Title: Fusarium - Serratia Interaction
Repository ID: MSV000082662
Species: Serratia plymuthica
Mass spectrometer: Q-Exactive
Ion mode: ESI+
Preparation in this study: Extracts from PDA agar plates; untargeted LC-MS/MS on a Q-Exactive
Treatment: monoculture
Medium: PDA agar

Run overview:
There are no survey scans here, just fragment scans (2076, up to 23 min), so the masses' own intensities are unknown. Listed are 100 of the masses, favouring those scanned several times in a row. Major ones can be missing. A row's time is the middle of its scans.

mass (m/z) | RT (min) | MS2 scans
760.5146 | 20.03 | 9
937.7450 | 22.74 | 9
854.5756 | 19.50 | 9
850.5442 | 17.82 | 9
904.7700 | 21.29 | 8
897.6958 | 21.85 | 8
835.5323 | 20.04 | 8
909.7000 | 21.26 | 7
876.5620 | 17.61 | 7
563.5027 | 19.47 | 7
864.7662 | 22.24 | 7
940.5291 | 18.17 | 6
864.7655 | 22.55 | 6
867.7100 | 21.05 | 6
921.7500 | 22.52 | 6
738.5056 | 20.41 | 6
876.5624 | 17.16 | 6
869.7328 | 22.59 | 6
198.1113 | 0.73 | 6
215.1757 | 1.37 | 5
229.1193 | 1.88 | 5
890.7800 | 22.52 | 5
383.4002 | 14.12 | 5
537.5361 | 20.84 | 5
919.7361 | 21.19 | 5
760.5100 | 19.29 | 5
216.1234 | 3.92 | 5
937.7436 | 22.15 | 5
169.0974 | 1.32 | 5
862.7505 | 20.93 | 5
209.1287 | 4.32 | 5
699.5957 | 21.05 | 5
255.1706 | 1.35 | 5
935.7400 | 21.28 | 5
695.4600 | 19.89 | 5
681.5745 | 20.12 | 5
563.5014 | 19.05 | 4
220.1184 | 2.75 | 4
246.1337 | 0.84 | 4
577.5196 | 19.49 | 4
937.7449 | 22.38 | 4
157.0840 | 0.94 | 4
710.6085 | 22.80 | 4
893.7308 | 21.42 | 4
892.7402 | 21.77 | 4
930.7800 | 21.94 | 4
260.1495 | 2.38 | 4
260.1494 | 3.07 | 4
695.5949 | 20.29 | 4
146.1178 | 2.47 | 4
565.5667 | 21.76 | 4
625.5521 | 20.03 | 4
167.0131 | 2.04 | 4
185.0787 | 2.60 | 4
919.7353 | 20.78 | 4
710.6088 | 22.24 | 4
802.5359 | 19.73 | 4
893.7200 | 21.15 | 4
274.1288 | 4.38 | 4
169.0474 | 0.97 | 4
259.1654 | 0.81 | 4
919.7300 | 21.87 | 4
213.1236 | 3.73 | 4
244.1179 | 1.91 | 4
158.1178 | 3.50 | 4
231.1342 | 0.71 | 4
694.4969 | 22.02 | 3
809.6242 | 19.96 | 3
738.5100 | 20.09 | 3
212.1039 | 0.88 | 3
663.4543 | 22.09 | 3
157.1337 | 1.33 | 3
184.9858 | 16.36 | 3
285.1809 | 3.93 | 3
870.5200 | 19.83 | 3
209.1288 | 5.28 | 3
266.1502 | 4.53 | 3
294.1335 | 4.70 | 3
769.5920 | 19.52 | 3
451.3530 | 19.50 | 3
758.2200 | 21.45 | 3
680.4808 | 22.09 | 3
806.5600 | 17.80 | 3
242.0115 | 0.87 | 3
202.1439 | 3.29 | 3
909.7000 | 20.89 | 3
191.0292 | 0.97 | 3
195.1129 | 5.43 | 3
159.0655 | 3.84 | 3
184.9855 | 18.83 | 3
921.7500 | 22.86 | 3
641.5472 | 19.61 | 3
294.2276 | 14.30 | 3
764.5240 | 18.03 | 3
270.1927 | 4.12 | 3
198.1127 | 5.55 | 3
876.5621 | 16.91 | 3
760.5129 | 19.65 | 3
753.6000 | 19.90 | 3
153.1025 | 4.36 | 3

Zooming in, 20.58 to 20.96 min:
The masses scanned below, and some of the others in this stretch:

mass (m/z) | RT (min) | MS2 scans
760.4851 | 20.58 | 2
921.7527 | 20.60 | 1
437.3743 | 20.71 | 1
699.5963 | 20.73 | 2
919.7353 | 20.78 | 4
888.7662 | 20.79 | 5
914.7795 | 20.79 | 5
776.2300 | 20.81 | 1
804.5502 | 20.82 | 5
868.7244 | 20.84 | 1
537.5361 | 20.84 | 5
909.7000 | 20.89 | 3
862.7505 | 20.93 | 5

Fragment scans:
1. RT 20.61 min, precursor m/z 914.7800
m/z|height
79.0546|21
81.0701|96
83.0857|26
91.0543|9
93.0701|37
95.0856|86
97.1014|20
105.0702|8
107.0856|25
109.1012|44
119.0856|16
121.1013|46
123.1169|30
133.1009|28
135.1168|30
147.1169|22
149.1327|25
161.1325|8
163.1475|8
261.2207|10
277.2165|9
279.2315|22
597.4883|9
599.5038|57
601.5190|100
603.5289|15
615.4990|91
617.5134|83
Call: Tentative composition C57H104NO7+.
Annotated peaks: 617.5134 = C39H69O5+; 615.4990 = C39H67O5+; 601.5190 = C39H69O4+; 599.5038 = C39H67O4+; 597.4883 = C39H65O4+; 279.2315 = C18H31O2+; 277.2165 = C18H29O2+; 261.2207 = C18H29O+; 163.1475 = C12H19+; 161.1325 = C12H17+; 149.1327 = C11H17+; 147.1169 = C11H15+; 135.1168 = C10H15+; 133.1009 = C10H13+; 123.1169 = C9H15+; 121.1013 = C9H13+; 119.0856 = C9H11+; 109.1012 = C8H13+; 107.0856 = C8H11+; 105.0702 = C8H9+; 97.1014 = C7H13+; 95.0856 = C7H11+; 93.0701 = C7H9+; 91.0543 = C7H7+; 83.0857 = C6H11+; 81.0701 = C6H9+; 79.0546 = C6H7+

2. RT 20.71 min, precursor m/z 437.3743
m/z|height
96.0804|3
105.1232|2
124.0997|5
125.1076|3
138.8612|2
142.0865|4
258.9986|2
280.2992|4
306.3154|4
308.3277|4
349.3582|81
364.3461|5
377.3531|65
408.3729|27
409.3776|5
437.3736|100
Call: Tentative composition C26H49N2O3+. Confidence 0.65.
Annotated peaks: 437.3736 = C26H49N2O3+ (precursor); 377.3531 = C24H45N2O+ (C2H4O2 lost); 349.3582 = C23H45N2+ (C3H4O3 lost); 306.3154 = C21H40N+ (C5H9NO3 lost); 280.2992 = C19H38N+ (C7H11NO3 lost); 142.0865 = C7H12NO2+

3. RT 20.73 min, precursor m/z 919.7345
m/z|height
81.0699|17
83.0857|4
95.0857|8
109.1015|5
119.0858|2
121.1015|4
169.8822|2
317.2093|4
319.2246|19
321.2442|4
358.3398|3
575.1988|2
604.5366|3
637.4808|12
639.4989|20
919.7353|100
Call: Tentative composition C57H100NaO7+.
Annotated peaks: 919.7353 = C57H100NaO7+ (precursor); 321.2442 = C20H33O3+; 319.2246 = C18H32NaO3+; 317.2093 = C18H30NaO3+; 121.1015 = C9H13+; 119.0858 = C9H11+; 109.1015 = C8H13+; 95.0857 = C7H11+; 83.0857 = C6H11+; 81.0699 = C6H9+

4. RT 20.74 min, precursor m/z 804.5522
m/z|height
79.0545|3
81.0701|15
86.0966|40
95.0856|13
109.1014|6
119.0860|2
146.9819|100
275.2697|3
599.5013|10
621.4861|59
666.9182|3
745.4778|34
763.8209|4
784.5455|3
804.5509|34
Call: A weak lead: PC 36:4, C44H80NO8P, [M+Na]+. Confidence 0.58.
Annotated peaks: 804.5509 = C44H80NNaO8P+ (precursor); 745.4778 = C41H71NaO8P+ (C3H9N lost); 146.9819 = C2H5NaO4P+; 109.1014 = C8H13+; 95.0856 = C7H11+; 86.0966 = C5H12N+; 81.0701 = C6H9+

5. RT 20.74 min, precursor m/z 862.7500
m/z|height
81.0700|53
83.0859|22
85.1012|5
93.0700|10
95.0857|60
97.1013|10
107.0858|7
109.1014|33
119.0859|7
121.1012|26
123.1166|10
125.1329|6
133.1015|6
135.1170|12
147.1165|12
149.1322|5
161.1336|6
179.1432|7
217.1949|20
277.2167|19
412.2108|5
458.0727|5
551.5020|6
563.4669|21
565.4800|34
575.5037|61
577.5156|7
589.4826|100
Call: C53H100NO7+; most likely C53H96O7 as [M+NH4]+. No structure assigned. Confidence 0.93.
Annotated peaks: 589.4826 = C37H65O5+; 575.5037 = C37H67O4+; 563.4669 = C35H63O5+; 551.5020 = C35H67O4+; 277.2167 = C18H29O2+; 217.1949 = C16H25+; 179.1432 = C12H19O+; 161.1336 = C12H17+; 149.1322 = C11H17+; 147.1165 = C11H15+; 135.1170 = C10H15+; 133.1015 = C10H13+; 125.1329 = C9H17+; 123.1166 = C9H15+; 121.1012 = C9H13+; 119.0859 = C9H11+; 109.1014 = C8H13+; 107.0858 = C8H11+; 97.1013 = C7H13+; 95.0857 = C7H11+; 93.0700 = C7H9+; 85.1012 = C6H13+; 83.0859 = C6H11+; 81.0700 = C6H9+

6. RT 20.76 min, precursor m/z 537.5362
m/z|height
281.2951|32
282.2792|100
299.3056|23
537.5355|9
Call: [M+H]+ of C34H68N2O2; a weak lead is N-[2-(hexadecanoylamino)ethyl]hexadecanamide, CCCCCCCCCCCCCCCC(=O)NCCNC(=O)CCCCCCCCCCCCCCC or something close to it. Confidence 0.58.
Annotated peaks: 537.5355 = C34H69N2O2+ (precursor); 299.3056 = C18H39N2O+; 282.2792 = C18H36NO+; 281.2951 = C18H37N2+

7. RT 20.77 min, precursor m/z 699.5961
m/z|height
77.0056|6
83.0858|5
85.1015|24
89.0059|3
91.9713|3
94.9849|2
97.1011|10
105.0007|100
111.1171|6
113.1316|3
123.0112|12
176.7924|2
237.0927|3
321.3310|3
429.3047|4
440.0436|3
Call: Tentative composition C42H83O5S+. Confidence 0.58.
Annotated peaks: 429.3047 = C24H45O4S+; 123.0112 = C3H7O3S+; 111.1171 = C8H15+; 105.0007 = C3H5O2S+; 97.1011 = C7H13+; 85.1015 = C6H13+; 83.0858 = C6H11+; 77.0056 = C2H5OS+
Candidates for C42H82O5S [M+H]+, with the chance of each: octadecyl 3-(3-octadecoxy-3-oxopropyl)sulfinylpropanoate, CCCCCCCCCCCCCCCCCCOC(=O)CCS(=O)CCC(=O)OCCCCCCCCCCCCCCCCCC (23%); CC(C)CCCCCCCCCCCCCCCOC(=O)CC[S+]([O-])CCC(=O)OCCCCCCCCCCCCCCCC(C)C (in silico) (3%); other (74%)

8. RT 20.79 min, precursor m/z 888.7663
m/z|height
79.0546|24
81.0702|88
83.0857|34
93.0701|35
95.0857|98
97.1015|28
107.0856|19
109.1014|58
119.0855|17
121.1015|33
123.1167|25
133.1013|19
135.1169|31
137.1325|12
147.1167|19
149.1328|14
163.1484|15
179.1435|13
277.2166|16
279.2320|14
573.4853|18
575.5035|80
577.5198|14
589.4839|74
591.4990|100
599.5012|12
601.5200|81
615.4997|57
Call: Tentative composition C55H102NO7+.
Annotated peaks: 615.4997 = C39H67O5+; 601.5200 = C39H69O4+; 599.5012 = C39H67O4+; 591.4990 = C37H67O5+; 589.4839 = C37H65O5+; 577.5198 = C37H69O4+; 575.5035 = C37H67O4+; 279.2320 = C18H31O2+; 277.2166 = C18H29O2+; 179.1435 = C12H19O+; 163.1484 = C12H19+; 149.1328 = C11H17+; 147.1167 = C11H15+; 137.1325 = C10H17+; 135.1169 = C10H15+; 133.1013 = C10H13+; 123.1167 = C9H15+; 121.1015 = C9H13+; 119.0855 = C9H11+; 109.1014 = C8H13+; 107.0856 = C8H11+; 97.1015 = C7H13+; 95.0857 = C7H11+; 93.0701 = C7H9+; 83.0857 = C6H11+; 81.0702 = C6H9+; 79.0546 = C6H7+

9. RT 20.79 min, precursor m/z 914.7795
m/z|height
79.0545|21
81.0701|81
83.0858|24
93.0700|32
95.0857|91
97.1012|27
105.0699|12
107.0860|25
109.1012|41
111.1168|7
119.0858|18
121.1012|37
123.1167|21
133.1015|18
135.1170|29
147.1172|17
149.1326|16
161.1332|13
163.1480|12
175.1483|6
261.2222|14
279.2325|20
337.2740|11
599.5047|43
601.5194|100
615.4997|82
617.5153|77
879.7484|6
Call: Tentative composition C57H104NO7+.
Annotated peaks: 879.7484 = C57H99O6+ (H2O + NH3 lost); 617.5153 = C39H69O5+; 615.4997 = C39H67O5+; 601.5194 = C39H69O4+; 599.5047 = C39H67O4+; 337.2740 = C21H37O3+; 279.2325 = C18H31O2+; 261.2222 = C18H29O+; 175.1483 = C13H19+; 163.1480 = C12H19+; 161.1332 = C12H17+; 149.1326 = C11H17+; 147.1172 = C11H15+; 135.1170 = C10H15+; 133.1015 = C10H13+; 123.1167 = C9H15+; 121.1012 = C9H13+; 119.0858 = C9H11+; 111.1168 = C8H15+; 109.1012 = C8H13+; 107.0860 = C8H11+; 105.0699 = C8H9+; 97.1012 = C7H13+; 95.0857 = C7H11+; 93.0700 = C7H9+; 83.0858 = C6H11+; 81.0701 = C6H9+; 79.0545 = C6H7+

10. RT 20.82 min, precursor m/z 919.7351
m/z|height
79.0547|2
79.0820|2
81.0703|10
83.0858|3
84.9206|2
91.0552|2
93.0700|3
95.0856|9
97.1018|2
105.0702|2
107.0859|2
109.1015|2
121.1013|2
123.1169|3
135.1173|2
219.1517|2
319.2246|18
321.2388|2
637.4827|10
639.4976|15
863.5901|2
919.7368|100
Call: Tentative composition C57H100NaO7+.
Annotated peaks: 919.7368 = C57H100NaO7+ (precursor); 321.2388 = C18H34NaO3+; 319.2246 = C18H32NaO3+; 135.1173 = C10H15+; 123.1169 = C9H15+; 121.1013 = C9H13+; 109.1015 = C8H13+; 107.0859 = C8H11+; 105.0702 = C8H9+; 97.1018 = C7H13+; 95.0856 = C7H11+; 93.0700 = C7H9+; 91.0552 = C7H7+; 83.0858 = C6H11+; 81.0703 = C6H9+; 79.0547 = C6H7+

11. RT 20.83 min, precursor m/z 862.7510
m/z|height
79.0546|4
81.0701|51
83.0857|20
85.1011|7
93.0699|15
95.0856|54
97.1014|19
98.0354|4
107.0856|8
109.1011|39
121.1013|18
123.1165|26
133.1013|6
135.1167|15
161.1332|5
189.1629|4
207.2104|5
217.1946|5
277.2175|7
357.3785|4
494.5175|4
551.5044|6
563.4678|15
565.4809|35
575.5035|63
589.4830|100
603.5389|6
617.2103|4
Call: C53H100NO7+; most likely C53H96O7 as [M+NH4]+. No structure assigned. Confidence 0.95.
Annotated peaks: 589.4830 = C37H65O5+; 575.5035 = C37H67O4+; 565.4809 = C35H65O5+; 563.4678 = C35H63O5+; 551.5044 = C35H67O4+; 277.2175 = C18H29O2+; 217.1946 = C16H25+; 207.2104 = C15H27+; 161.1332 = C12H17+; 135.1167 = C10H15+; 133.1013 = C10H13+; 123.1165 = C9H15+; 121.1013 = C9H13+; 109.1011 = C8H13+; 107.0856 = C8H11+; 97.1014 = C7H13+; 95.0856 = C7H11+; 93.0699 = C7H9+; 85.1011 = C6H13+; 83.0857 = C6H11+; 81.0701 = C6H9+; 79.0546 = C6H7+

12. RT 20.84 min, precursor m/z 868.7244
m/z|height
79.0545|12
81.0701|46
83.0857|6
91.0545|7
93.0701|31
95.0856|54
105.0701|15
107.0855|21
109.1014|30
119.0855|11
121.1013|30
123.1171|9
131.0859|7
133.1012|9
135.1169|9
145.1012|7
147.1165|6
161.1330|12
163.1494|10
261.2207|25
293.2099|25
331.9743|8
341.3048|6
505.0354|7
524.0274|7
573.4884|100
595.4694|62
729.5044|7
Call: Fragments with one fitting formula: 161.1330 C12H17+, 147.1165 C11H15+, 145.1012 C11H13+, 135.1169 C10H15+, 133.1012 C10H13+, 131.0859 C10H11+, 123.1171 C9H15+, 121.1013 C9H13+, 119.0855 C9H11+, 109.1014 C8H13+, 107.0855 C8H11+, 105.0701 C8H9+, 95.0856 C7H11+, 93.0701 C7H9+, 91.0545 C7H7+, 83.0857 C6H11+, 81.0701 C6H9+, 79.0545 C6H7+. No confident formula. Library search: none.

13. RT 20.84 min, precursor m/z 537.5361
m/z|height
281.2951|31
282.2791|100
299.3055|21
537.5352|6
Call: [M+H]+ of C34H68N2O2; a weak lead is N-[2-(hexadecanoylamino)ethyl]hexadecanamide, CCCCCCCCCCCCCCCC(=O)NCCNC(=O)CCCCCCCCCCCCCCC or something close to it. Confidence 0.58.
Annotated peaks: 537.5352 = C34H69N2O2+ (precursor); 299.3055 = C18H39N2O+; 282.2791 = C18H36NO+; 281.2951 = C18H37N2+

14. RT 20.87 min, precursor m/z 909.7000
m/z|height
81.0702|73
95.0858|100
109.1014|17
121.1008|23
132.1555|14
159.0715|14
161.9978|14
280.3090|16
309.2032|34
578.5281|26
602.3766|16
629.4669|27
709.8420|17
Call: Tentative composition C55H98KO7+.
Annotated peaks: 121.1008 = C9H13+; 109.1014 = C8H13+; 95.0858 = C7H11+; 81.0702 = C6H9+

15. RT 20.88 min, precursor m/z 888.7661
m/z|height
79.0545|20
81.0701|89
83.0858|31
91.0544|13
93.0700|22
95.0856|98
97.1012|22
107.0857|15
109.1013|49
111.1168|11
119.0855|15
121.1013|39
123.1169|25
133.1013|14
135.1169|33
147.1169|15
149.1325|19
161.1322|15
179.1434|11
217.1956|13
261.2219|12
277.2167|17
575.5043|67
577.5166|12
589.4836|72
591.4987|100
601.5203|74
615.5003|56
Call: Tentative composition C55H102NO7+.
Annotated peaks: 615.5003 = C39H67O5+; 601.5203 = C39H69O4+; 591.4987 = C37H67O5+; 589.4836 = C37H65O5+; 577.5166 = C37H69O4+; 575.5043 = C37H67O4+; 277.2167 = C18H29O2+; 261.2219 = C18H29O+; 217.1956 = C16H25+; 179.1434 = C12H19O+; 161.1322 = C12H17+; 149.1325 = C11H17+; 147.1169 = C11H15+; 135.1169 = C10H15+; 133.1013 = C10H13+; 123.1169 = C9H15+; 121.1013 = C9H13+; 119.0855 = C9H11+; 111.1168 = C8H15+; 109.1013 = C8H13+; 107.0857 = C8H11+; 97.1012 = C7H13+; 95.0856 = C7H11+; 93.0700 = C7H9+; 91.0544 = C7H7+; 83.0858 = C6H11+; 81.0701 = C6H9+; 79.0545 = C6H7+

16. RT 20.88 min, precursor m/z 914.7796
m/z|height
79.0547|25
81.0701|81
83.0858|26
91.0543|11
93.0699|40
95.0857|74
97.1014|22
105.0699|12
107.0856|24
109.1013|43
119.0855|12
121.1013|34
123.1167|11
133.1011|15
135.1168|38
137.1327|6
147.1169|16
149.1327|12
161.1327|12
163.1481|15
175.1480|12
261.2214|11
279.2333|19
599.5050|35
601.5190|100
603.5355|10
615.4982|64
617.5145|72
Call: Tentative composition C57H104NO7+.
Annotated peaks: 617.5145 = C39H69O5+; 615.4982 = C39H67O5+; 603.5355 = C39H71O4+; 601.5190 = C39H69O4+; 599.5050 = C39H67O4+; 279.2333 = C18H31O2+; 261.2214 = C18H29O+; 175.1480 = C13H19+; 163.1481 = C12H19+; 161.1327 = C12H17+; 149.1327 = C11H17+; 147.1169 = C11H15+; 137.1327 = C10H17+; 135.1168 = C10H15+; 133.1011 = C10H13+; 123.1167 = C9H15+; 121.1013 = C9H13+; 119.0855 = C9H11+; 109.1013 = C8H13+; 107.0856 = C8H11+; 105.0699 = C8H9+; 97.1014 = C7H13+; 95.0857 = C7H11+; 93.0699 = C7H9+; 91.0543 = C7H7+; 83.0858 = C6H11+; 81.0701 = C6H9+; 79.0547 = C6H7+

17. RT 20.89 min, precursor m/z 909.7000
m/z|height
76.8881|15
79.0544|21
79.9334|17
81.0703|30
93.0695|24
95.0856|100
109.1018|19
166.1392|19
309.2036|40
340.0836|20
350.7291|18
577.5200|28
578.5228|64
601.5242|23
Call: Tentative composition C55H98KO7+.
Annotated peaks: 577.5200 = C37H69O4+; 109.1018 = C8H13+; 95.0856 = C7H11+; 93.0695 = C7H9+; 81.0703 = C6H9+; 79.0544 = C6H7+

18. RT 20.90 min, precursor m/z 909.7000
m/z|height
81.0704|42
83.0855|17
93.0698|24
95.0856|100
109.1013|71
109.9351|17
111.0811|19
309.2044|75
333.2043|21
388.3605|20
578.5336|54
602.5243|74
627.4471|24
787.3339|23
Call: Tentative composition C55H98KO7+. This ion alone may not settle the call.

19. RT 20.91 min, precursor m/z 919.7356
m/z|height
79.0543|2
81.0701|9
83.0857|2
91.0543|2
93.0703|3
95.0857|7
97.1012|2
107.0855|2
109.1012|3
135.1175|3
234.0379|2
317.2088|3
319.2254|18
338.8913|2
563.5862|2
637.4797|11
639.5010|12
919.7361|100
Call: Tentative composition C57H100NaO7+.
Annotated peaks: 919.7361 = C57H100NaO7+ (precursor); 639.5010 = C41H67O5+; 637.4797 = C39H66NaO5+; 319.2254 = C18H32NaO3+; 317.2088 = C18H30NaO3+; 135.1175 = C10H15+; 109.1012 = C8H13+; 107.0855 = C8H11+; 97.1012 = C7H13+; 95.0857 = C7H11+; 93.0703 = C7H9+; 91.0543 = C7H7+; 83.0857 = C6H11+; 81.0701 = C6H9+; 79.0543 = C6H7+

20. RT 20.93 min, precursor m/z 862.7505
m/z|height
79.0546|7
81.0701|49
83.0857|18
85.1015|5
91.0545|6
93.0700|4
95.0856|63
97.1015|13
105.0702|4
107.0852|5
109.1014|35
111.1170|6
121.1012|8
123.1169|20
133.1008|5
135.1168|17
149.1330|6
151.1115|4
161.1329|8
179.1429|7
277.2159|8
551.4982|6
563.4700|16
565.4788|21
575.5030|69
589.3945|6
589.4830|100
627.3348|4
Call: C53H100NO7+; most likely C53H96O7 as [M+NH4]+. No structure assigned. Confidence 0.94.
Annotated peaks: 589.4830 = C37H65O5+; 575.5030 = C37H67O4+; 563.4700 = C35H63O5+; 277.2159 = C18H29O2+; 179.1429 = C12H19O+; 161.1329 = C12H17+; 151.1115 = C10H15O+; 149.1330 = C11H17+; 135.1168 = C10H15+; 133.1008 = C10H13+; 123.1169 = C9H15+; 121.1012 = C9H13+; 111.1170 = C8H15+; 109.1014 = C8H13+; 107.0852 = C8H11+; 97.1015 = C7H13+; 95.0856 = C7H11+; 91.0545 = C7H7+; 85.1015 = C6H13+; 83.0857 = C6H11+; 81.0701 = C6H9+; 79.0546 = C6H7+

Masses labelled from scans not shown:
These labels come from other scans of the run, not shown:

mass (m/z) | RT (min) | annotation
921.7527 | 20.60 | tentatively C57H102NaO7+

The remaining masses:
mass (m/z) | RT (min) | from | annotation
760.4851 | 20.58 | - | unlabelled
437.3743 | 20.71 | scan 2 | tentatively C26H49N2O3+
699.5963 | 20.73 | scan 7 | tentatively C42H83O5S+
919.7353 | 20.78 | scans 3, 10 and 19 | tentatively C57H100NaO7+
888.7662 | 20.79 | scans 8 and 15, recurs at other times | tentatively C55H102NO7+ (perhaps background, or a peak's tail)
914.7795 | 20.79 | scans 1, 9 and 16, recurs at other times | tentatively C57H104NO7+ (perhaps background, or a peak's tail)
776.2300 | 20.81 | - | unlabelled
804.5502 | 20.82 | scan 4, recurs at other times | tentatively PC 36:4, C44H80NO8P [M+Na]+ (perhaps background, or a peak's tail)
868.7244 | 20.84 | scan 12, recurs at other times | unlabelled (perhaps background, or a peak's tail)
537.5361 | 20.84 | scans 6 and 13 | tentatively N-[2-(hexadecanoylamino)ethyl]hexadecanamide or an isomer, C34H68N2O2 [M+H]+, usually a lab contaminant
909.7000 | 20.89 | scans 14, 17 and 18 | tentatively C55H98KO7+
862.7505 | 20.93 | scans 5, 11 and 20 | probably C53H96O7 [M+NH4]+